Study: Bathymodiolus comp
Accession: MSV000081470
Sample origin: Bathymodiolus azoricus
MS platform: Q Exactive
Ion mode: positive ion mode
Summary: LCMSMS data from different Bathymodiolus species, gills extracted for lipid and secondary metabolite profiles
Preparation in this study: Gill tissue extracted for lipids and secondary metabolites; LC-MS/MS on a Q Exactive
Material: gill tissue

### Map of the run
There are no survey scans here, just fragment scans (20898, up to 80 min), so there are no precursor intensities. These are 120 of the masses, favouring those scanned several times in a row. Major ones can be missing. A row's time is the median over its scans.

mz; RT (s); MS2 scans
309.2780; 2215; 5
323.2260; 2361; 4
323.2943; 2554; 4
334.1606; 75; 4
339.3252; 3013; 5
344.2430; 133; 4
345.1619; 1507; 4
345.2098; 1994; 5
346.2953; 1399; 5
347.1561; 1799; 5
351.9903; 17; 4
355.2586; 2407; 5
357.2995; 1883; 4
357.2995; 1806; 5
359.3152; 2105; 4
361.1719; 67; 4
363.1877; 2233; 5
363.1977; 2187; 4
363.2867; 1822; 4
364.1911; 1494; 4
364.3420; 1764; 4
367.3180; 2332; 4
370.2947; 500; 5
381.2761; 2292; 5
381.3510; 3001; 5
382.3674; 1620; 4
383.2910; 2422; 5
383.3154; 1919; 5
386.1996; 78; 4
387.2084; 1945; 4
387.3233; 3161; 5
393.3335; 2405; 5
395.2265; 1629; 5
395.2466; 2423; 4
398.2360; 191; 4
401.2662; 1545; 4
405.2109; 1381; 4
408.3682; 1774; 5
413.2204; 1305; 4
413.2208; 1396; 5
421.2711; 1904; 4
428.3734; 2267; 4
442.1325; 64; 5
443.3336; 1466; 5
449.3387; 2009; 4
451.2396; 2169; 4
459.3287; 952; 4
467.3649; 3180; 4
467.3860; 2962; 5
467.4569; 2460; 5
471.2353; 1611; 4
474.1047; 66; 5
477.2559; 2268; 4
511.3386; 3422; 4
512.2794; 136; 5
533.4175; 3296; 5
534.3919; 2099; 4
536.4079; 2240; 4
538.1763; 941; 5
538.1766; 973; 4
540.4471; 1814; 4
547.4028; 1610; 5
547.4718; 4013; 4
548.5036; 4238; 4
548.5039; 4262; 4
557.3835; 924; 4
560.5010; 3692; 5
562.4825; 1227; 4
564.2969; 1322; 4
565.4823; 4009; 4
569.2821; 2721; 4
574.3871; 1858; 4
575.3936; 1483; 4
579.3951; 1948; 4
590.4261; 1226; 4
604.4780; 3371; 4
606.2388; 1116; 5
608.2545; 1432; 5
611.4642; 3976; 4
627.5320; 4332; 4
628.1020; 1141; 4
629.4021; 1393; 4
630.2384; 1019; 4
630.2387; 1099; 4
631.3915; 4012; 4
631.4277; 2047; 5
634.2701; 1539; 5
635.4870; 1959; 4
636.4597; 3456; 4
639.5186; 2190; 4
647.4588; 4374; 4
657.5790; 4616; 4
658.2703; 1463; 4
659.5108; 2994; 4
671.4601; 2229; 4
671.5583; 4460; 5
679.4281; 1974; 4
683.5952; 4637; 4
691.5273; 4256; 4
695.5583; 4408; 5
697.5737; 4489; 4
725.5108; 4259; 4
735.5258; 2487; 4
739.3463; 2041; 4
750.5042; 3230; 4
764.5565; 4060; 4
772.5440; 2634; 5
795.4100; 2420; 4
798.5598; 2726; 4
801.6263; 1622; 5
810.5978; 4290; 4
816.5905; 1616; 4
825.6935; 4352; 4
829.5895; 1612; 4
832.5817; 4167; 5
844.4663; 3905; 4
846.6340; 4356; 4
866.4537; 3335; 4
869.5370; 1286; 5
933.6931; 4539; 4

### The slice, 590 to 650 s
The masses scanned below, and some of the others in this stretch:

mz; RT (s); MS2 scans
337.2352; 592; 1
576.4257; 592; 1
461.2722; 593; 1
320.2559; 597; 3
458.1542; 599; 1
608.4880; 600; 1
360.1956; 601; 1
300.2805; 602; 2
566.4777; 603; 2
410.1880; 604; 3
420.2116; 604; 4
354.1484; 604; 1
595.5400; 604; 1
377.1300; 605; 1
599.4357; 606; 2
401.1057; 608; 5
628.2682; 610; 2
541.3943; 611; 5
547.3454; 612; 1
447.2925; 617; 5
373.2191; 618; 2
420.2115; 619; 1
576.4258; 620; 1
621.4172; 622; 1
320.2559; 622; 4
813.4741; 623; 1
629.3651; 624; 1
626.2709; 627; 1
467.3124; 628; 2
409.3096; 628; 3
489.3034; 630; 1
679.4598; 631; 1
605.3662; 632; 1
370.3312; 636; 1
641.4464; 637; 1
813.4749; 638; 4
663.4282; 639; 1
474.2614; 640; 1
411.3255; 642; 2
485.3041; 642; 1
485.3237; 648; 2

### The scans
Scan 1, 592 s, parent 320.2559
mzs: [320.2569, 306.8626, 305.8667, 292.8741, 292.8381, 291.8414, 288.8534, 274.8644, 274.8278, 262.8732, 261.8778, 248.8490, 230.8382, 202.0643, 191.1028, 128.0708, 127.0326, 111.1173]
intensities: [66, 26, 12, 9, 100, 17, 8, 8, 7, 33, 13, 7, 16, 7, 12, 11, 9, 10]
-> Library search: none. No confident formula. Small ions: 128.0708 C6H10NO2+, 111.1173 C8H15+.

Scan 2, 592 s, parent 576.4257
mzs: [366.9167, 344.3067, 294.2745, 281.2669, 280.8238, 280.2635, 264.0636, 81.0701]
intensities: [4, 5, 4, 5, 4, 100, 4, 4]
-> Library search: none. Formula candidates: C34H58NO6+, score 0.49.

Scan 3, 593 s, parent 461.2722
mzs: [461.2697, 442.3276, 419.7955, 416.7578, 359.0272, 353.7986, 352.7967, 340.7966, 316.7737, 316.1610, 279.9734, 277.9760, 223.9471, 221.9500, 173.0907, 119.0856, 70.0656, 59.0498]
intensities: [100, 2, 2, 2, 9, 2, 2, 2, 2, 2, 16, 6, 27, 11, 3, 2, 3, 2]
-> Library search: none. No confident formula. Small ions: 119.0856 C9H11+, 70.0656 C4H8N+, 59.0498 C3H7O+.

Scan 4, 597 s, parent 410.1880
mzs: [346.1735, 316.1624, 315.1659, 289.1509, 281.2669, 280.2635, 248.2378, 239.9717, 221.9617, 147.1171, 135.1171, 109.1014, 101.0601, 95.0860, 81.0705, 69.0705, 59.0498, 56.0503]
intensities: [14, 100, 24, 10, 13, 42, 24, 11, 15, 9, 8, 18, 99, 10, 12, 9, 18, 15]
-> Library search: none. No confident formula. Precursor loses CH2O2 + H2O to 346.1735. Small ions: 147.1171 C11H15+, 135.1171 C10H15+, 109.1014 C8H13+, 101.0601 C5H9O2+, 95.0860 C7H11+, 81.0705 C6H9+, 69.0705 C5H9+, 59.0498 C3H7O+, 56.0503 C3H6N+.

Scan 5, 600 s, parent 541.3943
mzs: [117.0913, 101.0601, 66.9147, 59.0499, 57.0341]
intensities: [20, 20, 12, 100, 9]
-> [M+H]+ of C27H56O10, probably PPG (9), CC(O)COC(C)COC(C)COC(C)COC(C)COC(C)COC(C)COC(C)COC(C)CO. Class: Organooxygen compounds.
Peak formulas, by exact mass:
  m/z 117.0913 C6H13O2+
  m/z 101.0601 C5H9O2+
  m/z 59.0499 C3H7O+
  m/z 57.0341 C3H5O+
Chance of each structure for C27H56O10 [M+H]+:
  PPG (9), CC(O)COC(C)COC(C)COC(C)COC(C)COC(C)COC(C)COC(C)COC(C)CO, p=70%
  none of these, p=30%

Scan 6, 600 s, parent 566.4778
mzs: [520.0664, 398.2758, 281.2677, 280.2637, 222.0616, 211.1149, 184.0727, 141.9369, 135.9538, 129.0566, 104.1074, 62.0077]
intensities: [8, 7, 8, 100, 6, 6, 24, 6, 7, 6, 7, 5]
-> Ion formula probably C34H64NO5+. A better scan would help confirm this.
Peak formulas, by exact mass:
  m/z 280.2637 C18H34NO+

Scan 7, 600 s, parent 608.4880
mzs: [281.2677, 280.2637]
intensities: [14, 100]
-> Ion formula probably C36H66NO6+.
Peak formulas, by exact mass:
  m/z 280.2637 C18H34NO+

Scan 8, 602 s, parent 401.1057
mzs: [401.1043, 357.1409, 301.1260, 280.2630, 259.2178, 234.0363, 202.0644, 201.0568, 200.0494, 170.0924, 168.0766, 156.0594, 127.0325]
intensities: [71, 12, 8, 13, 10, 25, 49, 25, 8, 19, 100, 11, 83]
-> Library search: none. Formula candidates: C14H21N6O4S2+, score 0.08. Small ions: 170.0924 C7H12N3O2+, 168.0766 C7H10N3O2+.

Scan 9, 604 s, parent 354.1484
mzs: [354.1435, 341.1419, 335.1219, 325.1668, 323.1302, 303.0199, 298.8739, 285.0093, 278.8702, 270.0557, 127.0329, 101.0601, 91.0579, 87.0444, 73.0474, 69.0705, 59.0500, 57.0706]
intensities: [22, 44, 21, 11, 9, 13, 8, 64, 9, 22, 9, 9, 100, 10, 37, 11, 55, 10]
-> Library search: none. No confident formula. Small ions: 101.0601 C5H9O2+, 87.0444 C4H7O2+, 69.0705 C5H9+, 59.0500 C3H7O+, 57.0706 C4H9+.

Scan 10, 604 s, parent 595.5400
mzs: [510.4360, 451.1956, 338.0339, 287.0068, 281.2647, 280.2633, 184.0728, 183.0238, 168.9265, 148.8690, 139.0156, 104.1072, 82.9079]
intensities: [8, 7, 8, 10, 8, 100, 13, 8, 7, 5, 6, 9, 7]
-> Ion formula probably C36H71N2O4+.
Peak formulas, by exact mass:
  m/z 280.2633 C18H34NO+
  m/z 104.1072 C5H14NO+

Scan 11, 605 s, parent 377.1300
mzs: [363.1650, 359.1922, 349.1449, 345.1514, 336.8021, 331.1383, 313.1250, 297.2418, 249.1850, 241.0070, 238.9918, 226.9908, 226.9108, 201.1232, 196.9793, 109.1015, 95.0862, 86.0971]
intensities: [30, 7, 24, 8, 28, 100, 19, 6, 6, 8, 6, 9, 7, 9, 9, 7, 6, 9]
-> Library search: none. Formula candidates: C19H19F2N2O4+, score 0.32. Small ions: 109.1015 C8H13+, 95.0862 C7H11+, 86.0971 C5H12N+.

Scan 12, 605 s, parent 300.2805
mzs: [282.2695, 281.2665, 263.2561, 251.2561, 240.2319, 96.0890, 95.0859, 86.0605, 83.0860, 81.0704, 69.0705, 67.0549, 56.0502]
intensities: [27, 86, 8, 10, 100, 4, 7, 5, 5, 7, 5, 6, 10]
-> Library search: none. No confident formula. Small ions: 95.0859 C7H11+, 81.0704 C6H9+, 67.0549 C5H7+, 56.0502 C3H6N+.

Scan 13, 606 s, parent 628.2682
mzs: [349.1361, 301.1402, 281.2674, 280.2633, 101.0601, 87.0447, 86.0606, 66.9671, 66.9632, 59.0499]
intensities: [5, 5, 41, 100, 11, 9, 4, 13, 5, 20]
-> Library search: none. No confident formula. Small ions: 101.0601 C5H9O2+, 87.0447 C4H7O2+, 59.0499 C3H7O+.

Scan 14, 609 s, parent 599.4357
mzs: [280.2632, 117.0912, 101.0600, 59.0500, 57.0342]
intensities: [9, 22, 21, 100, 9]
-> [M+H]+ of C30H62O11; a weak lead is CC(O)COC(C)COC(C)COC(C)COC(C)COCC(C)OCC(C)OCC(C)OCC(C)OCC(C)O or something close to it. Class: Organooxygen compounds.
Peak formulas, by exact mass:
  m/z 117.0912 C6H13O2+
  m/z 101.0600 C5H9O2+
  m/z 59.0500 C3H7O+
  m/z 57.0342 C3H5O+

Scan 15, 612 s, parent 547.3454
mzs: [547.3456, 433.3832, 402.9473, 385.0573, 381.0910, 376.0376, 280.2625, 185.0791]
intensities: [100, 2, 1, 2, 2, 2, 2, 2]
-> Ion formula probably C26H52NaO10+. Another ion of the same compound would help confirm this.

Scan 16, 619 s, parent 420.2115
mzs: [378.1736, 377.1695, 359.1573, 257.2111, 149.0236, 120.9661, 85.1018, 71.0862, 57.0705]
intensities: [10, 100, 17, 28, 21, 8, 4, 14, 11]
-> [M+Na]+ of LPE 12:0, C17H36NO7P.
Peak formulas, by exact mass:
  m/z 377.1695 C15H31NaO7P+ (loss of C2H5N)
  m/z 257.2111 C15H29O3+
  m/z 149.0236 C8H5O3+
  m/z 85.1018 C6H13+
  m/z 71.0862 C5H11+
  m/z 57.0705 C4H9+

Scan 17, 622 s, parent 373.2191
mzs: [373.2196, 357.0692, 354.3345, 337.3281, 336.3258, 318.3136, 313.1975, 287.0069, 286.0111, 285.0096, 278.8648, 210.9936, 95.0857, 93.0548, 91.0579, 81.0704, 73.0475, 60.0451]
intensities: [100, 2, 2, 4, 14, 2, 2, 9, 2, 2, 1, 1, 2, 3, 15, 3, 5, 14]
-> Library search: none. No confident formula. Small ions: 95.0857 C7H11+, 93.0548 C3H9O3+, 81.0704 C6H9+, 60.0451 C2H6NO+.

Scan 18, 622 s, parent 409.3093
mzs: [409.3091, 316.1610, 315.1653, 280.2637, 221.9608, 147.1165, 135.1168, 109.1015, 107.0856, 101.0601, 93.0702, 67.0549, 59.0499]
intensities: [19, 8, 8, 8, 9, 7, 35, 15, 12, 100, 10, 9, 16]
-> Ion formula probably C28H41O2+.
Peak formulas, by exact mass:
  m/z 409.3091 C28H41O2+ precursor
  m/z 147.1165 C11H15+
  m/z 135.1168 C10H15+
  m/z 109.1015 C8H13+
  m/z 107.0856 C8H11+
  m/z 101.0601 C5H9O2+
  m/z 93.0702 C7H9+
  m/z 67.0549 C5H7+
  m/z 59.0499 C3H7O+

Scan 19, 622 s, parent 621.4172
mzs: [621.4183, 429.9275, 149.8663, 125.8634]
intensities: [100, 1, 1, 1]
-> Ion formula C30H62NaO11+; adduct and structure open. Another ion of the same compound would help confirm this.

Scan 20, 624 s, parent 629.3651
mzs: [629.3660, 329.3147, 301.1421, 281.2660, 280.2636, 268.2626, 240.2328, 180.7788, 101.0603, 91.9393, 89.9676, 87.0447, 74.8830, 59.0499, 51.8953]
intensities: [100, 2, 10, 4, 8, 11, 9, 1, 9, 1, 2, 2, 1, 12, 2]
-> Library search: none. No confident formula. Small ions: 101.0603 C5H9O2+, 87.0447 C4H7O2+, 59.0499 C3H7O+.

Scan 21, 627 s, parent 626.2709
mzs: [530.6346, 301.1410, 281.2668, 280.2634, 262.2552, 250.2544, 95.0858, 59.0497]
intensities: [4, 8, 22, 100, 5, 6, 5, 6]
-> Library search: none. No confident formula. Small ions: 95.0858 C7H11+, 59.0497 C3H7O+.

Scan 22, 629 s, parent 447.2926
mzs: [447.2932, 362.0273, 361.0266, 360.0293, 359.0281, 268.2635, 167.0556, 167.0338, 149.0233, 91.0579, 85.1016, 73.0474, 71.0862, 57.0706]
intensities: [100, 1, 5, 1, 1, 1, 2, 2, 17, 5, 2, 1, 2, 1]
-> Ion formula C21H44NaO8+; adduct and structure open. Another ion of the same compound would help confirm this.

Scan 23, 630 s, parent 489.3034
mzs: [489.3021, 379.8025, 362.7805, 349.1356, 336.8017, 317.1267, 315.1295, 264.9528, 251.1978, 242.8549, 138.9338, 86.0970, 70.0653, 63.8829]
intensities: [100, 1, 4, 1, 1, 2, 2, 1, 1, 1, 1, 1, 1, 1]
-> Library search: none. No confident formula. Small ions: 86.0970 C5H12N+, 70.0653 C4H8N+. Possible markers: 86.0970 (leucine or isoleucine immonium), 70.0653 (proline immonium).

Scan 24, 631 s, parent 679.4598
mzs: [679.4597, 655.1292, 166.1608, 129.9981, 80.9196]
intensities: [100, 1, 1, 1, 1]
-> Ion formula C33H68NaO12+; adduct and structure open. Another ion of the same compound would help confirm this.

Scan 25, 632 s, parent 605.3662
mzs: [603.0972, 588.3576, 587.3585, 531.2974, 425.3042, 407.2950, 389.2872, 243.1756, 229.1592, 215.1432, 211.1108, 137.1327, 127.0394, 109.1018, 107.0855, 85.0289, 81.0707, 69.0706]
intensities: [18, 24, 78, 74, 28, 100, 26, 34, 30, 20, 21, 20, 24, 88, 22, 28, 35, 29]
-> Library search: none. No confident formula. Precursor loses H2O to 587.3585, C6H12O6 to 425.3042. Small ions: 137.1327 C10H17+, 127.0394 C6H7O3+, 109.1018 C8H13+, 107.0855 C8H11+, 85.0289 C4H5O2+, 81.0707 C6H9+, 69.0706 C5H9+.

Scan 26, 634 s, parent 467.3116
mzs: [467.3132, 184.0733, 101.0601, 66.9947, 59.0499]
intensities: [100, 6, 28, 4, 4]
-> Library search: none. Formula candidates: C23H48O7P+, score 0.63. If right, neutral C23H47O7P, [M+H]+. Under C23H48O7P+: fragment formulas: 101.0601 C5H9O2+, 59.0499 C3H7O+.

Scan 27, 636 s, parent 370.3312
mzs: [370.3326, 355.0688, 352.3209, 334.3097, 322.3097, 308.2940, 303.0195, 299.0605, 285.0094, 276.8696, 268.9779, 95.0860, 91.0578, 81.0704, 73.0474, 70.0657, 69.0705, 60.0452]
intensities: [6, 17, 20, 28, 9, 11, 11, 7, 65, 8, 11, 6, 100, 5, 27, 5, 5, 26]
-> Ion formula probably C22H44NO3+. Some main peaks are unassigned, so the spectrum may be mixed.

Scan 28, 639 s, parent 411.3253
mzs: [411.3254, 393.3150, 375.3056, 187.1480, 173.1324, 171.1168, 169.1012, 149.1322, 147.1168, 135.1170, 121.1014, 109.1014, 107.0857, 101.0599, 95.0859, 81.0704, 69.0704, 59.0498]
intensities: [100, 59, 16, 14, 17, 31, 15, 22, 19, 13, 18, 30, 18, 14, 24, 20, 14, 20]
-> Ion formula C28H43O2+; adduct and structure open. Class: Steroids and steroid derivatives.
Peak formulas, by exact mass:
  m/z 411.3254 C28H43O2+ precursor
  m/z 393.3150 C28H41O+ (loss of H2O)
  m/z 375.3056 C28H39+ (loss of 2 H2O)
  m/z 187.1480 C14H19+
  m/z 173.1324 C13H17+
  m/z 171.1168 C13H15+
  m/z 169.1012 C13H13+
  m/z 149.1322 C11H17+
  m/z 147.1168 C11H15+
  m/z 135.1170 C10H15+
  m/z 121.1014 C9H13+
  m/z 109.1014 C8H13+
  m/z 107.0857 C8H11+
  m/z 101.0599 C5H9O2+
  m/z 95.0859 C7H11+
  m/z 81.0704 C6H9+
  m/z 69.0704 C5H9+
  m/z 59.0498 C3H7O+

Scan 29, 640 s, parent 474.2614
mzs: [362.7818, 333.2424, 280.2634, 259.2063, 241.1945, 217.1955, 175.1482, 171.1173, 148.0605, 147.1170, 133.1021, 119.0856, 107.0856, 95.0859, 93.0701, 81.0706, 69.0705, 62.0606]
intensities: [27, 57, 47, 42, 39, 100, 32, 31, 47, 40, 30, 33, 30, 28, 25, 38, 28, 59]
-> Lipid: LPE 18:4 (C23H40NO7P, [M+H]+). The chain is known only by its carbons and double bonds.
Peak formulas, by exact mass:
  m/z 333.2424 C21H33O3+
  m/z 280.2634 C18H34NO+
  m/z 259.2063 C18H27O+
  m/z 217.1955 C16H25+
  m/z 175.1482 C13H19+
  m/z 171.1173 C13H15+
  m/z 148.0605 C5H10NO4+
  m/z 147.1170 C11H15+
  m/z 133.1021 C10H13+
  m/z 119.0856 C9H11+
  m/z 107.0856 C8H11+
  m/z 95.0859 C7H11+
  m/z 93.0701 C7H9+
  m/z 81.0706 C6H9+
  m/z 69.0705 C5H9+
  m/z 62.0606 C2H8NO+

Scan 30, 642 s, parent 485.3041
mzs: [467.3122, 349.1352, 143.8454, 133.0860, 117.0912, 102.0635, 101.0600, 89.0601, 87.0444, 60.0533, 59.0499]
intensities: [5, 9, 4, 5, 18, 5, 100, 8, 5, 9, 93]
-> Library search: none. Formula candidates: C33H41O3+, score 0.48. Small ions: 117.0912 C6H13O2+, 101.0600 C5H9O2+, 89.0601 C4H9O2+, 87.0444 C4H7O2+, 59.0499 C3H7O+.

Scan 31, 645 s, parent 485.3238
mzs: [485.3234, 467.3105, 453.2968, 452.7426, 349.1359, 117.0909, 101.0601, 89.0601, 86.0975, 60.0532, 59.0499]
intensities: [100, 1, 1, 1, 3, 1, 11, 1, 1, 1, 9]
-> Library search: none. Formula candidates: C30H45O5+, score 0.50; C28H46NaO5+, score 0.21. If right, neutral C30H44O5, [M+H]+. Under C30H45O5+: assigned product ions: 117.0909 C6H13O2+, 101.0601 C5H9O2+, 59.0499 C3H7O+.

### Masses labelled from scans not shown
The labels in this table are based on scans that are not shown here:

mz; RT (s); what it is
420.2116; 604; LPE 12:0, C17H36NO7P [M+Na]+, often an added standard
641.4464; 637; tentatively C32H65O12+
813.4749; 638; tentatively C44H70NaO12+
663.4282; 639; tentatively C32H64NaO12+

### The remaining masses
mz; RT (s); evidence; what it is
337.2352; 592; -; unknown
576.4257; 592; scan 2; unknown
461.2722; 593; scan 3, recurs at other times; unknown (perhaps background, or a peak's tail)
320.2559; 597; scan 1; unknown
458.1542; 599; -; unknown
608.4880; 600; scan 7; tentatively C36H66NO6+
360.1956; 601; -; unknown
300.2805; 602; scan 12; unknown
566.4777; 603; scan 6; tentatively C34H64NO5+
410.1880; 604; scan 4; unknown
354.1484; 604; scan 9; unknown
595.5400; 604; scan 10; tentatively C36H71N2O4+
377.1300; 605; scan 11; unknown
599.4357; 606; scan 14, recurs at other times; tentatively CC(O)COC(C)COC(C)COC(C)COC(C)COCC(C)OCC(C)OCC(C)OCC(C)OCC(C)O or an isomer, C30H62O11 [M+H]+, usually a lab contaminant (perhaps background, or a peak's tail)
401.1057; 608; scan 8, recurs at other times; unknown (perhaps background, or a peak's tail)
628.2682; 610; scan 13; unknown
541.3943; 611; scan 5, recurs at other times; likely PPG (9), C27H56O10 [M+H]+, usually a lab contaminant (perhaps background, or a peak's tail)
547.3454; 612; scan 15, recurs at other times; tentatively C26H52NaO10+ (perhaps background, or a peak's tail)
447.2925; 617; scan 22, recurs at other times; probably C21H44NaO8+ (perhaps background, or a peak's tail)
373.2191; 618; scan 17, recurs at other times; unknown (perhaps background, or a peak's tail)
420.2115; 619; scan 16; LPE 12:0, C17H36NO7P [M+Na]+, often an added standard
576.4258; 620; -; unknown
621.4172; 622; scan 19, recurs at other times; probably C30H62NaO11+ (perhaps background, or a peak's tail)
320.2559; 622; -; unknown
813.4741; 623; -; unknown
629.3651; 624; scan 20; unknown
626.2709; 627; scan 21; unknown
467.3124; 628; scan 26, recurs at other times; unknown (perhaps background, or a peak's tail)
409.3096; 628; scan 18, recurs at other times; tentatively C28H41O2+ (perhaps background, or a peak's tail)
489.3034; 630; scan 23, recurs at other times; unknown (perhaps background, or a peak's tail)
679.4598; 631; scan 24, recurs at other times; probably C33H68NaO12+ (perhaps background, or a peak's tail)
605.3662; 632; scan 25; unknown
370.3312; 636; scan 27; tentatively C22H44NO3+ (the spectrum may be mixed)
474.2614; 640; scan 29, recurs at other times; LPE 18:4, C23H40NO7P [M+H]+ (perhaps background, or a peak's tail)
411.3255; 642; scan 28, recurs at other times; C28H43O2+ (perhaps background, or a peak's tail)
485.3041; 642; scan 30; unknown
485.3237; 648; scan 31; unknown